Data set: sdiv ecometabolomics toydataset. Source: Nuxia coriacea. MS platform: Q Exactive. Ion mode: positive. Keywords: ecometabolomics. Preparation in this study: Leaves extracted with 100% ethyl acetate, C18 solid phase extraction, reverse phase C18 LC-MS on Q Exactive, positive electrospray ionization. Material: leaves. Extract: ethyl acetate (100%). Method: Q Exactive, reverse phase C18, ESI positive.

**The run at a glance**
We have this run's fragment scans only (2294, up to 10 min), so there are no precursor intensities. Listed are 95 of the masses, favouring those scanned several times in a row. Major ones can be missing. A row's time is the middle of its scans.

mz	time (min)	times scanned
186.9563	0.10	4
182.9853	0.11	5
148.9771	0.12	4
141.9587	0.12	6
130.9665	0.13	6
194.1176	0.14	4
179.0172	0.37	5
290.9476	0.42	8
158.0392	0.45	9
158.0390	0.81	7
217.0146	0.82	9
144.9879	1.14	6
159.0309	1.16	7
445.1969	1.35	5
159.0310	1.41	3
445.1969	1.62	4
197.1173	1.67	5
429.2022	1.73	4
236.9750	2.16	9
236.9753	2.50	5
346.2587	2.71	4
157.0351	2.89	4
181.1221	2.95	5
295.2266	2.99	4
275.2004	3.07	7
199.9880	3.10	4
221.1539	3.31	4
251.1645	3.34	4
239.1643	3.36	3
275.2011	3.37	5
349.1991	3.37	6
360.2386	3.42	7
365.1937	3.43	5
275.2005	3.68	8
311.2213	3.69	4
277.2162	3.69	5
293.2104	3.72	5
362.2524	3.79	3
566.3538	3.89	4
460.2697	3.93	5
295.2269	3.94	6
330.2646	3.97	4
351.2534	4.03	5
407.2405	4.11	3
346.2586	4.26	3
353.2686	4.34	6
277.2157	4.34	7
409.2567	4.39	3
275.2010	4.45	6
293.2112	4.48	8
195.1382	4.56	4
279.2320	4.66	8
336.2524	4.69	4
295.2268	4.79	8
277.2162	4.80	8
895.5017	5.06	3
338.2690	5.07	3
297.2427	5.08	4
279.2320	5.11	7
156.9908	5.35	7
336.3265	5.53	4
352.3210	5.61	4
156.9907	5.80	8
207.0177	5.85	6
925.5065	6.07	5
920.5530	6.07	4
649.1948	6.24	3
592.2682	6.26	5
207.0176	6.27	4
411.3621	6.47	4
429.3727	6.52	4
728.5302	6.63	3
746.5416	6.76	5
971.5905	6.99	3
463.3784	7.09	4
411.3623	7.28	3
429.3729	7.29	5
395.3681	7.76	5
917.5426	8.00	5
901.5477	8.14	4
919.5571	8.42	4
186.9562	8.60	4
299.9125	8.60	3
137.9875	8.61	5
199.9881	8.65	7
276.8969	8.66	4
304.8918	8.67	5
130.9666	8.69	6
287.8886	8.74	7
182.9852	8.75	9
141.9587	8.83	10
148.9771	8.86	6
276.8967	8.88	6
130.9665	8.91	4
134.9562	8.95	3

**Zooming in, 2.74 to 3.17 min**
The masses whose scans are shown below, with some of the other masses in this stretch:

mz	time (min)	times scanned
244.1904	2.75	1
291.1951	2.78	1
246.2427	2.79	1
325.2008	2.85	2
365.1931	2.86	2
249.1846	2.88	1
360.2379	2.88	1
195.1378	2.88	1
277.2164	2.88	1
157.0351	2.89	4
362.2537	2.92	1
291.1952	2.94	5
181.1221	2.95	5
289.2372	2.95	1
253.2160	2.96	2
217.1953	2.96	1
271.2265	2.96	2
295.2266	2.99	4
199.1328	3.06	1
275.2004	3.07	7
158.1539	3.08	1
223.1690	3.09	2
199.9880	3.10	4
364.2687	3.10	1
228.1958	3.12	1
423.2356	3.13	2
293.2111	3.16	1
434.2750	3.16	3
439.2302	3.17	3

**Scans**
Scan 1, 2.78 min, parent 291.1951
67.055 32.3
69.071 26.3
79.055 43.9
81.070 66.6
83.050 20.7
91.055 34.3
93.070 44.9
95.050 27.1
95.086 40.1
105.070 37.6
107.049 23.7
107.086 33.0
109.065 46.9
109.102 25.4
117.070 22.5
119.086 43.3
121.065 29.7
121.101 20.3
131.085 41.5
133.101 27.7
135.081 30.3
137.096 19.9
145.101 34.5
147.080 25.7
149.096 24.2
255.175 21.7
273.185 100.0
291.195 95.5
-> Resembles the [M+H-2H2O]+ spectrum of FA 18:2;O3 (m/z 293.2111); the precursor differs by -H2. Ion formula C18H27O3+. The scaffold is a hypothesis.
Annotated peaks: 67.055: C5H7+; 69.071: C5H9+; 79.055: C6H7+; 81.070: C6H9+; 91.055: C7H7+; 93.070: C7H9+; 95.050: C6H7O+; 95.086: C7H11+; 105.070: C8H9+; 107.049: C7H7O+; 107.086: C8H11+; 109.065: C7H9O+; 109.102: C8H13+; 117.070: C9H9+; 119.086: C9H11+; 121.065: C8H9O+; 121.101: C9H13+; 131.085: C10H11+; 133.101: C10H13+; 135.081: C9H11O+; 137.096: C9H13O+; 145.101: C11H13+; 147.080: C10H11O+; 149.096: C10H13O+; 255.175: C18H23O+ loss of 2 H2O; 273.185: C18H25O2+ loss of H2O; 291.195: C18H27O3+ (precursor)

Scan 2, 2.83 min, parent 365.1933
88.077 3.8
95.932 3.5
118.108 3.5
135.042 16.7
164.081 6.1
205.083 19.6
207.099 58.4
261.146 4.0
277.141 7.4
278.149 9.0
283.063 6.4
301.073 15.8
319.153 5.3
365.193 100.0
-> Ion C18H30NaO6+, likely [M+Na]+ of C18H30O6; structure open. Confidence 0.92.
Annotated peaks: 135.042: C6H8NaO2+; 207.099: C10H16NaO3+; 261.146: C14H22NaO3+; 277.141: C14H22NaO4+ loss of C4H8O2; 319.153: C16H24NaO5+ loss of C2H6O; 365.193: C18H30NaO6+ (precursor)

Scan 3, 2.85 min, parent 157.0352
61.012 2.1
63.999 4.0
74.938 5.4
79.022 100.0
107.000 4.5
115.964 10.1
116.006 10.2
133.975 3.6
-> Ion formula C4H13O2S2+; adduct and structure open. Confidence 0.99.
Annotated peaks: 79.022: C2H7OS+ loss of C2H6OS

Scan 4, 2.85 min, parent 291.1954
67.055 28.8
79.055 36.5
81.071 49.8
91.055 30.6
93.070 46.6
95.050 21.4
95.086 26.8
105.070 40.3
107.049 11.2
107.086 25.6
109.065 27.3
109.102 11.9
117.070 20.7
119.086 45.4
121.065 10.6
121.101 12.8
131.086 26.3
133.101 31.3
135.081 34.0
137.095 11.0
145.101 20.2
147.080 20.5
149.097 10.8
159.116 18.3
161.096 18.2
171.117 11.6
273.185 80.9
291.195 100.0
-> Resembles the [M+H-H2O]+ spectrum of FA 18:4;O (m/z 275.2006); the precursor differs by +O. That gives C18H27O3+. Suggests an extra oxygen (hydroxylated or oxidized form). The link is tentative.
Annotated peaks: 67.055: C5H7+; 79.055: C6H7+; 81.071: C6H9+; 91.055: C7H7+; 93.070: C7H9+; 95.050: C6H7O+; 95.086: C7H11+; 105.070: C8H9+; 107.049: C7H7O+; 107.086: C8H11+; 109.065: C7H9O+; 109.102: C8H13+; 117.070: C9H9+; 119.086: C9H11+; 121.065: C8H9O+; 121.101: C9H13+; 131.086: C10H11+; 133.101: C10H13+; 135.081: C9H11O+; 145.101: C11H13+; 147.080: C10H11O+; 149.097: C10H13O+; 171.117: C13H15+; 273.185: C18H25O2+ loss of H2O; 291.195: C18H27O3+ (precursor)

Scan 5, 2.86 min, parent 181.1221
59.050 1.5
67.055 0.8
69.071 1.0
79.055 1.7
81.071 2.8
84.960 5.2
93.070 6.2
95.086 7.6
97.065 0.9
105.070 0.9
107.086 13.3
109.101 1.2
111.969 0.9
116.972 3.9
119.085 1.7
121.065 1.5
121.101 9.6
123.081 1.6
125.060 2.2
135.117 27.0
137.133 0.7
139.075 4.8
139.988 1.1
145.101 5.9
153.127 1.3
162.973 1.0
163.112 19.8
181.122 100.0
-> [M+H]+ of Dihydroactinidiolide (C11H16O2); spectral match. CC1(C)CCCC2(C)OC(=O)C=C12. (Organoheterocyclic compounds > Benzofurans).
Annotated peaks: 59.050: C3H7O+; 67.055: C5H7+; 69.071: C5H9+; 79.055: C6H7+; 81.071: C6H9+; 93.070: C7H9+ loss of C4H8O2; 95.086: C7H11+ loss of C4H6O2; 97.065: C6H9O+ loss of C5H8O; 105.070: C8H9+ loss of C3H8O2; 107.086: C8H11+ loss of C3H6O2; 109.101: C8H13+ loss of C3H4O2; 119.085: C9H11+ loss of C2H6O2; 121.065: C8H9O+ loss of C3H8O; 121.101: C9H13+ loss of C2H4O2; 123.081: C8H11O+ loss of C3H6O; 125.060: C7H9O2+ loss of C4H8; 135.117: C10H15+ loss of CH2O2; 137.133: C10H17+ loss of CO2; 139.075: C8H11O2+ loss of C3H6; 145.101: C11H13+ loss of 2 H2O; 153.127: C10H17O+ loss of CO; 163.112: C11H15O+ loss of H2O; 181.122: C11H17O2+ (precursor)

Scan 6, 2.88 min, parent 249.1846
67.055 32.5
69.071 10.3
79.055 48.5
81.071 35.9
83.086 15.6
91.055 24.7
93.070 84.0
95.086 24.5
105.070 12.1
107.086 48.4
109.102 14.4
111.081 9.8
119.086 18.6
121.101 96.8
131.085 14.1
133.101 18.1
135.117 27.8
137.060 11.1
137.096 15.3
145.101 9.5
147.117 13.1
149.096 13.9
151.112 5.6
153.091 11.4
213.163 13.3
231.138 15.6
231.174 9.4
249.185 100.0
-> Ion formula C16H25O2+; adduct and structure open. Confidence 1.00.
Annotated peaks: 67.055: C5H7+; 69.071: C5H9+; 79.055: C6H7+; 81.071: C6H9+; 83.086: C6H11+; 91.055: C7H7+; 93.070: C7H9+; 95.086: C7H11+; 105.070: C8H9+; 107.086: C8H11+; 109.102: C8H13+; 111.081: C7H11O+; 119.086: C9H11+; 121.101: C9H13+; 131.085: C10H11+; 133.101: C10H13+; 135.117: C10H15+; 137.060: C8H9O2+; 137.096: C9H13O+; 145.101: C11H13+; 147.117: C11H15+; 149.096: C10H13O+; 151.112: C10H15O+ loss of C6H10O; 153.091: C9H13O2+ loss of C7H12; 231.174: C16H23O+ loss of H2O; 249.185: C16H25O2+ (precursor)

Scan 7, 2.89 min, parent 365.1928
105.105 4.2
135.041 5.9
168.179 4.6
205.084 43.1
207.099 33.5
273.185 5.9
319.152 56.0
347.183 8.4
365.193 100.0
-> Ion C18H30NaO6+, likely [M+Na]+ of C18H30O6; structure open. Confidence 0.94.
Annotated peaks: 135.041: C6H8NaO2+; 205.084: C10H14NaO3+; 319.152: C16H24NaO5+ loss of C2H6O; 347.183: C18H28NaO5+ loss of H2O; 365.193: C18H30NaO6+ (precursor)

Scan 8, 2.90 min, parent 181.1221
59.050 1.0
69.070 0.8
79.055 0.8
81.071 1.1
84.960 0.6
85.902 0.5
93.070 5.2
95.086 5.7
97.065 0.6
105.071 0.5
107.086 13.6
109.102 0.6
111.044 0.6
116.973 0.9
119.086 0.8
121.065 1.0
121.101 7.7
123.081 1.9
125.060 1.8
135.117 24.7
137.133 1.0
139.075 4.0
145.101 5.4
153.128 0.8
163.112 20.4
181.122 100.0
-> [M+H]+ of Dihydroactinidiolide (C11H16O2); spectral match. CC1(C)CCCC2(C)OC(=O)C=C12 No standard was run, so an isomer is possible.
Annotated peaks: 59.050: C3H7O+; 69.070: C5H9+; 79.055: C6H7+; 81.071: C6H9+; 93.070: C7H9+ loss of C4H8O2; 95.086: C7H11+ loss of C4H6O2; 97.065: C6H9O+ loss of C5H8O; 105.071: C8H9+ loss of C3H8O2; 107.086: C8H11+ loss of C3H6O2; 109.102: C8H13+ loss of C3H4O2; 111.044: C6H7O2+ loss of C5H10; 119.086: C9H11+ loss of C2H6O2; 121.065: C8H9O+ loss of C3H8O; 121.101: C9H13+ loss of C2H4O2; 123.081: C8H11O+ loss of C3H6O; 125.060: C7H9O2+ loss of C4H8; 135.117: C10H15+ loss of CH2O2; 137.133: C10H17+ loss of CO2; 139.075: C8H11O2+ loss of C3H6; 145.101: C11H13+ loss of 2 H2O; 153.128: C10H17O+ loss of CO; 163.112: C11H15O+ loss of H2O; 181.122: C11H17O2+ (precursor)

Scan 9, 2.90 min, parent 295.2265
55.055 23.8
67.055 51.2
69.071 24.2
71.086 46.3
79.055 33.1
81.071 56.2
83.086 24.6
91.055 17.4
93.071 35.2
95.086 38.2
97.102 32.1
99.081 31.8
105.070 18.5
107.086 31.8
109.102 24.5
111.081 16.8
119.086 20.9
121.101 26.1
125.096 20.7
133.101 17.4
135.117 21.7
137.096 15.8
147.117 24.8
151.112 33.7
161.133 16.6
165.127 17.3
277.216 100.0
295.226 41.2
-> Ion formula C18H31O3+; adduct and structure open. Confidence 1.00.
Annotated peaks: 55.055: C4H7+; 67.055: C5H7+; 69.071: C5H9+; 71.086: C5H11+; 79.055: C6H7+; 81.071: C6H9+; 83.086: C6H11+; 91.055: C7H7+; 93.071: C7H9+; 95.086: C7H11+; 97.102: C7H13+; 99.081: C6H11O+; 105.070: C8H9+; 107.086: C8H11+; 109.102: C8H13+; 111.081: C7H11O+; 119.086: C9H11+; 121.101: C9H13+; 125.096: C8H13O+; 133.101: C10H13+; 135.117: C10H15+; 137.096: C9H13O+; 147.117: C11H15+; 151.112: C10H15O+; 161.133: C12H17+; 165.127: C11H17O+; 277.216: C18H29O2+ loss of H2O; 295.226: C18H31O3+ (precursor)

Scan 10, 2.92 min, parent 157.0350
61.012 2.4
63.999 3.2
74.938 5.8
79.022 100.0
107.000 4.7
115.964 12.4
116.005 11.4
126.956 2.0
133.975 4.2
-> Ion formula C4H13O2S2+; adduct and structure open. Confidence 0.99.
Annotated peaks: 79.022: C2H7OS+ loss of C2H6OS

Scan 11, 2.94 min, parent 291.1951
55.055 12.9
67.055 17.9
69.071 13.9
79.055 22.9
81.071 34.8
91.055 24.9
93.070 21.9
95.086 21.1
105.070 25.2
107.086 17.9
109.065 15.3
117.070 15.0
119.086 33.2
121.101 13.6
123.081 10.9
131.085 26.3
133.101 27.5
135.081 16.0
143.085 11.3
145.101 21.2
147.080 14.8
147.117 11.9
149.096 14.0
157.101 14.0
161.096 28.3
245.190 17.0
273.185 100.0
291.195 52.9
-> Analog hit: Prostaglandin A1 | CCCCCC(O)C=CC1C=CC(=O)C1CCCCCCC(=O)O | [M+H-H2O]+ | delta -28.0313 | -C2H4. Ion formula C18H27O3+. The link is tentative.
Annotated peaks: 55.055: C4H7+; 67.055: C5H7+; 69.071: C5H9+; 79.055: C6H7+; 81.071: C6H9+; 91.055: C7H7+; 93.070: C7H9+; 95.086: C7H11+; 105.070: C8H9+; 107.086: C8H11+; 109.065: C7H9O+; 117.070: C9H9+; 119.086: C9H11+; 123.081: C8H11O+; 131.085: C10H11+; 133.101: C10H13+; 135.081: C9H11O+; 143.085: C11H11+; 145.101: C11H13+; 147.117: C11H15+; 157.101: C12H13+; 161.096: C11H13O+; 245.190: C17H25O+ loss of CH2O2; 273.185: C18H25O2+ loss of H2O; 291.195: C18H27O3+ (precursor)

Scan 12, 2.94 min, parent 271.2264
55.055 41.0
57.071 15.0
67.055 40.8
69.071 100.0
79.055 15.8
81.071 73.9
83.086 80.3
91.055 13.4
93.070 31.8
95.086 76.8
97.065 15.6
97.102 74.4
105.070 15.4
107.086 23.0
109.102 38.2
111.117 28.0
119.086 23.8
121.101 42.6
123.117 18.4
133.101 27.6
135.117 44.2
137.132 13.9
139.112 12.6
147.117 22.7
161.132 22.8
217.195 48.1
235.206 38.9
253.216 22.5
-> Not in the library, but it fragments like FA 16:1 offset by +15.9949 = +O. Likely C16H30O3, observed as [M+H]+. Probably an extra oxygen (hydroxylated or oxidized form); the site is not known. Treat the relationship as a lead only.
Annotated peaks: 55.055: C4H7+; 57.071: C4H9+; 67.055: C5H7+; 69.071: C5H9+; 79.055: C6H7+; 81.071: C6H9+; 83.086: C6H11+; 91.055: C7H7+; 93.070: C7H9+; 95.086: C7H11+; 97.065: C6H9O+; 97.102: C7H13+; 107.086: C8H11+; 109.102: C8H13+; 111.117: C8H15+; 121.101: C9H13+; 123.117: C9H15+; 135.117: C10H15+; 137.132: C10H17+; 139.112: C9H15O+; 235.206: C16H27O+ loss of 2 H2O; 253.216: C16H29O2+ loss of H2O

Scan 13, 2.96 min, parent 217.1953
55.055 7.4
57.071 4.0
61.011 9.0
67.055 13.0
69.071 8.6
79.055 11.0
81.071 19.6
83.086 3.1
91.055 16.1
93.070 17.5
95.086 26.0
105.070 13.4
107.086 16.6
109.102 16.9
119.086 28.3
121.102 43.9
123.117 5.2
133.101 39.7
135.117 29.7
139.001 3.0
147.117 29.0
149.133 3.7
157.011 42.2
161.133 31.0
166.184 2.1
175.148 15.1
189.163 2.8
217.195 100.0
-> Ion formula C16H25+; adduct and structure open. Confidence 1.00.
Annotated peaks: 55.055: C4H7+; 57.071: C4H9+; 67.055: C5H7+; 69.071: C5H9+; 79.055: C6H7+; 81.071: C6H9+; 83.086: C6H11+; 91.055: C7H7+; 93.070: C7H9+; 95.086: C7H11+; 105.070: C8H9+; 107.086: C8H11+; 109.102: C8H13+; 119.086: C9H11+ loss of C7H14; 121.102: C9H13+ loss of C7H12; 123.117: C9H15+ loss of C7H10; 133.101: C10H13+ loss of C6H12; 135.117: C10H15+ loss of C6H10; 147.117: C11H15+ loss of C5H10; 149.133: C11H17+ loss of C5H8; 161.133: C12H17+ loss of C4H8; 175.148: C13H19+ loss of C3H6; 189.163: C14H21+ loss of C2H4; 217.195: C16H25+ (precursor)

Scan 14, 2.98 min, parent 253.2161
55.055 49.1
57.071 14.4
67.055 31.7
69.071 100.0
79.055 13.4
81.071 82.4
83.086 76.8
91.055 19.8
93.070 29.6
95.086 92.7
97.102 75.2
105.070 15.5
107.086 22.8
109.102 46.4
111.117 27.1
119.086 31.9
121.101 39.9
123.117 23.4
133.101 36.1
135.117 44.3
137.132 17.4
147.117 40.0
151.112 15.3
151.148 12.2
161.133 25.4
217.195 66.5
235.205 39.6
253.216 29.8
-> Comes out with scan 12, and the two masses fit one molecule, C16H30O3, as [M+H]+ there and [M+H-H2O]+ here. So this ion is probably C16H29O2+.
Annotated peaks: 55.055: C4H7+; 57.071: C4H9+; 67.055: C5H7+; 69.071: C5H9+; 79.055: C6H7+; 81.071: C6H9+; 83.086: C6H11+; 91.055: C7H7+; 93.070: C7H9+; 95.086: C7H11+; 97.102: C7H13+; 105.070: C8H9+; 107.086: C8H11+; 109.102: C8H13+; 111.117: C8H15+; 119.086: C9H11+; 121.101: C9H13+; 123.117: C9H15+; 133.101: C10H13+; 135.117: C10H15+; 137.132: C10H17+; 151.112: C10H15O+; 151.148: C11H19+; 217.195: C16H25+ loss of 2 H2O; 235.205: C16H27O+ loss of H2O; 253.216: C16H29O2+ (precursor)

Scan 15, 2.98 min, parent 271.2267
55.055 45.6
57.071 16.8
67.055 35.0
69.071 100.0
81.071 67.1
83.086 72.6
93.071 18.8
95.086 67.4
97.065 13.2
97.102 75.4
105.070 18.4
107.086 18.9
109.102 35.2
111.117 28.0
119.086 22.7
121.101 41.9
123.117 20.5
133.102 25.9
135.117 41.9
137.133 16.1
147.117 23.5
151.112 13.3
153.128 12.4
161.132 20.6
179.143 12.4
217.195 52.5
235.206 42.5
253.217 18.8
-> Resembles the [M+H]+ spectrum of 12-Hydroxy lauric acid (O=C(O)CCCCCCCCCCCO, m/z 217.1798); the precursor differs by +C4H6. So [M+H]+ of C16H30O3. Treat the relationship as a lead only.
Annotated peaks: 55.055: C4H7+; 57.071: C4H9+; 67.055: C5H7+; 69.071: C5H9+; 81.071: C6H9+; 83.086: C6H11+; 93.071: C7H9+; 95.086: C7H11+; 97.065: C6H9O+; 97.102: C7H13+; 107.086: C8H11+; 109.102: C8H13+; 111.117: C8H15+; 121.101: C9H13+; 123.117: C9H15+; 133.102: C10H13+; 135.117: C10H15+; 137.133: C10H17+; 147.117: C11H15+; 153.128: C10H17O+; 235.206: C16H27O+ loss of 2 H2O; 253.217: C16H29O2+ loss of H2O

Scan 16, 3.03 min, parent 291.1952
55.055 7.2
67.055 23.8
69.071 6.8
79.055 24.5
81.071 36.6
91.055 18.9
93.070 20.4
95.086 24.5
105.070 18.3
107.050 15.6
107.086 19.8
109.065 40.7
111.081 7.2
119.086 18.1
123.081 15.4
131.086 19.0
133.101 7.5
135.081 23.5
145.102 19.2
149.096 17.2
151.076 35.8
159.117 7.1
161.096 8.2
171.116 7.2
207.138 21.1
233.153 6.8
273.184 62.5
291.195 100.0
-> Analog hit: FA 18:2;O3 | [M+H-2H2O]+ | delta -2.0157 | -H2. That gives C18H27O3+. The formula is firmer than the structure.
Annotated peaks: 55.055: C4H7+; 67.055: C5H7+; 69.071: C5H9+; 79.055: C6H7+; 81.071: C6H9+; 91.055: C7H7+; 93.070: C7H9+; 95.086: C7H11+; 105.070: C8H9+; 107.050: C7H7O+; 107.086: C8H11+; 109.065: C7H9O+; 119.086: C9H11+; 123.081: C8H11O+; 131.086: C10H11+; 133.101: C10H13+; 135.081: C9H11O+; 145.102: C11H13+; 149.096: C10H13O+; 159.117: C12H15+; 161.096: C11H13O+; 273.184: C18H25O2+ loss of H2O; 291.195: C18H27O3+ (precursor)

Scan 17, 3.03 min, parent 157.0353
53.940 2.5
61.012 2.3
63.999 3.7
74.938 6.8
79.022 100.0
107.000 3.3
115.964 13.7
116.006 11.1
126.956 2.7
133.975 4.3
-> Ion formula C4H13O2S2+; adduct and structure open. Confidence 0.99.
Annotated peaks: 79.022: C2H7OS+ loss of C2H6OS

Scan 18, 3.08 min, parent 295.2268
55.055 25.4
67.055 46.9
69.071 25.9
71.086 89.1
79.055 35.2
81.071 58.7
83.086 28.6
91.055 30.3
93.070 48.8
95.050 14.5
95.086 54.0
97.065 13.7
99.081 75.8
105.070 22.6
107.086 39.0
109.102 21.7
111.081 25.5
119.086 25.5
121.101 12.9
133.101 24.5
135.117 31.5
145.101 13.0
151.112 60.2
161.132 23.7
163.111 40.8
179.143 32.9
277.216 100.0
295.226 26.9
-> Ion formula C18H31O3+; adduct and structure open. Confidence 1.00.
Annotated peaks: 55.055: C4H7+; 67.055: C5H7+; 69.071: C5H9+; 71.086: C5H11+; 79.055: C6H7+; 81.071: C6H9+; 83.086: C6H11+; 91.055: C7H7+; 93.070: C7H9+; 95.050: C6H7O+; 95.086: C7H11+; 97.065: C6H9O+; 99.081: C6H11O+; 105.070: C8H9+; 107.086: C8H11+; 109.102: C8H13+; 111.081: C7H11O+; 119.086: C9H11+; 121.101: C9H13+; 133.101: C10H13+; 135.117: C10H15+; 145.101: C11H13+; 151.112: C10H15O+; 161.132: C12H17+; 179.143: C12H19O+; 277.216: C18H29O2+ loss of H2O; 295.226: C18H31O3+ (precursor)

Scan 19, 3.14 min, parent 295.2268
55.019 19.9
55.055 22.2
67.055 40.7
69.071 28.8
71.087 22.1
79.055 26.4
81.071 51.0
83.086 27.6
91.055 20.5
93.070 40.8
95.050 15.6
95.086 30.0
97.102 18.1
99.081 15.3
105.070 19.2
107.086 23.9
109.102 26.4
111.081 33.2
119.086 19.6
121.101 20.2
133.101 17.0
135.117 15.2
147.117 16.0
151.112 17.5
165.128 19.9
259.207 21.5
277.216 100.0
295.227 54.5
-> Ion formula C18H31O3+; adduct and structure open. Confidence 1.00.
Annotated peaks: 55.019: C3H3O+; 55.055: C4H7+; 67.055: C5H7+; 69.071: C5H9+; 71.087: C5H11+; 79.055: C6H7+; 81.071: C6H9+; 83.086: C6H11+; 91.055: C7H7+; 93.070: C7H9+; 95.050: C6H7O+; 95.086: C7H11+; 97.102: C7H13+; 99.081: C6H11O+; 105.070: C8H9+; 107.086: C8H11+; 109.102: C8H13+; 111.081: C7H11O+; 119.086: C9H11+; 121.101: C9H13+; 133.101: C10H13+; 135.117: C10H15+; 147.117: C11H15+; 151.112: C10H15O+; 165.128: C11H17O+; 259.207: C18H27O+ loss of 2 H2O; 277.216: C18H29O2+ loss of H2O; 295.227: C18H31O3+ (precursor)

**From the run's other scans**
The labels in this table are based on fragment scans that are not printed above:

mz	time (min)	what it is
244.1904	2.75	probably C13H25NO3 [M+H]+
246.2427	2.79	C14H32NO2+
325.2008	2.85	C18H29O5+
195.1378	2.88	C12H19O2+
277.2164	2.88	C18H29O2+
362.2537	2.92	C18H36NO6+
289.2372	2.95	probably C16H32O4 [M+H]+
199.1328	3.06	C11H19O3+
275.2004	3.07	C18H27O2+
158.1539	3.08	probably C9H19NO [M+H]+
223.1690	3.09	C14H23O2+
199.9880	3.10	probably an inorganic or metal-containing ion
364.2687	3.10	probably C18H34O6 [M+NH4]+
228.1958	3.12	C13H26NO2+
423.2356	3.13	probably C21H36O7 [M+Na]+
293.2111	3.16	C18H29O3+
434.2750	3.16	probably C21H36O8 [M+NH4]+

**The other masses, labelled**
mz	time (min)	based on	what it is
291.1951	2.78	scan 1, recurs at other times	C18H27O3+ (perhaps background, or a peak's tail)
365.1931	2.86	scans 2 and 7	probably C18H30O6 [M+Na]+
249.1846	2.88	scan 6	C16H25O2+
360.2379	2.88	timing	probably [M+NH4]+ of the molecule that gives 365.1931 (C18H30O6)
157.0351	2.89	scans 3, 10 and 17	C4H13O2S2+
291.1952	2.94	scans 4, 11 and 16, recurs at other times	C18H27O3+ (perhaps background, or a peak's tail)
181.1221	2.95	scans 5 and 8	putatively Dihydroactinidiolide, C11H16O2 [M+H]+
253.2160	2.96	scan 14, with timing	probably [M+H-2H2O]+ of the molecule that gives 289.2372 (C16H32O4)
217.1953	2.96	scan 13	C16H25+
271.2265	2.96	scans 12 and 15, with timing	probably [M+H-H2O]+ of the molecule that gives 289.2372 (C16H32O4)
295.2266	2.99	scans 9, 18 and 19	C18H31O3+
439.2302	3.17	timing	probably [M+Na]+ of the molecule that gives 434.2750 (C21H36O8)

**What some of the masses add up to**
- At 2.86 min, 2 masses probably come from one molecule, C18H30O6: 365.1931 [M+Na]+ and 360.2379 [M+NH4]+.
- At 2.95 min, 3 masses probably come from one molecule, C16H32O4: 289.2372 [M+H]+, 271.2265 [M+H-H2O]+ and 253.2160 [M+H-2H2O]+.
- At 3.16 min, 2 masses probably come from one molecule, C21H36O8: 434.2750 [M+NH4]+ and 439.2302 [M+Na]+.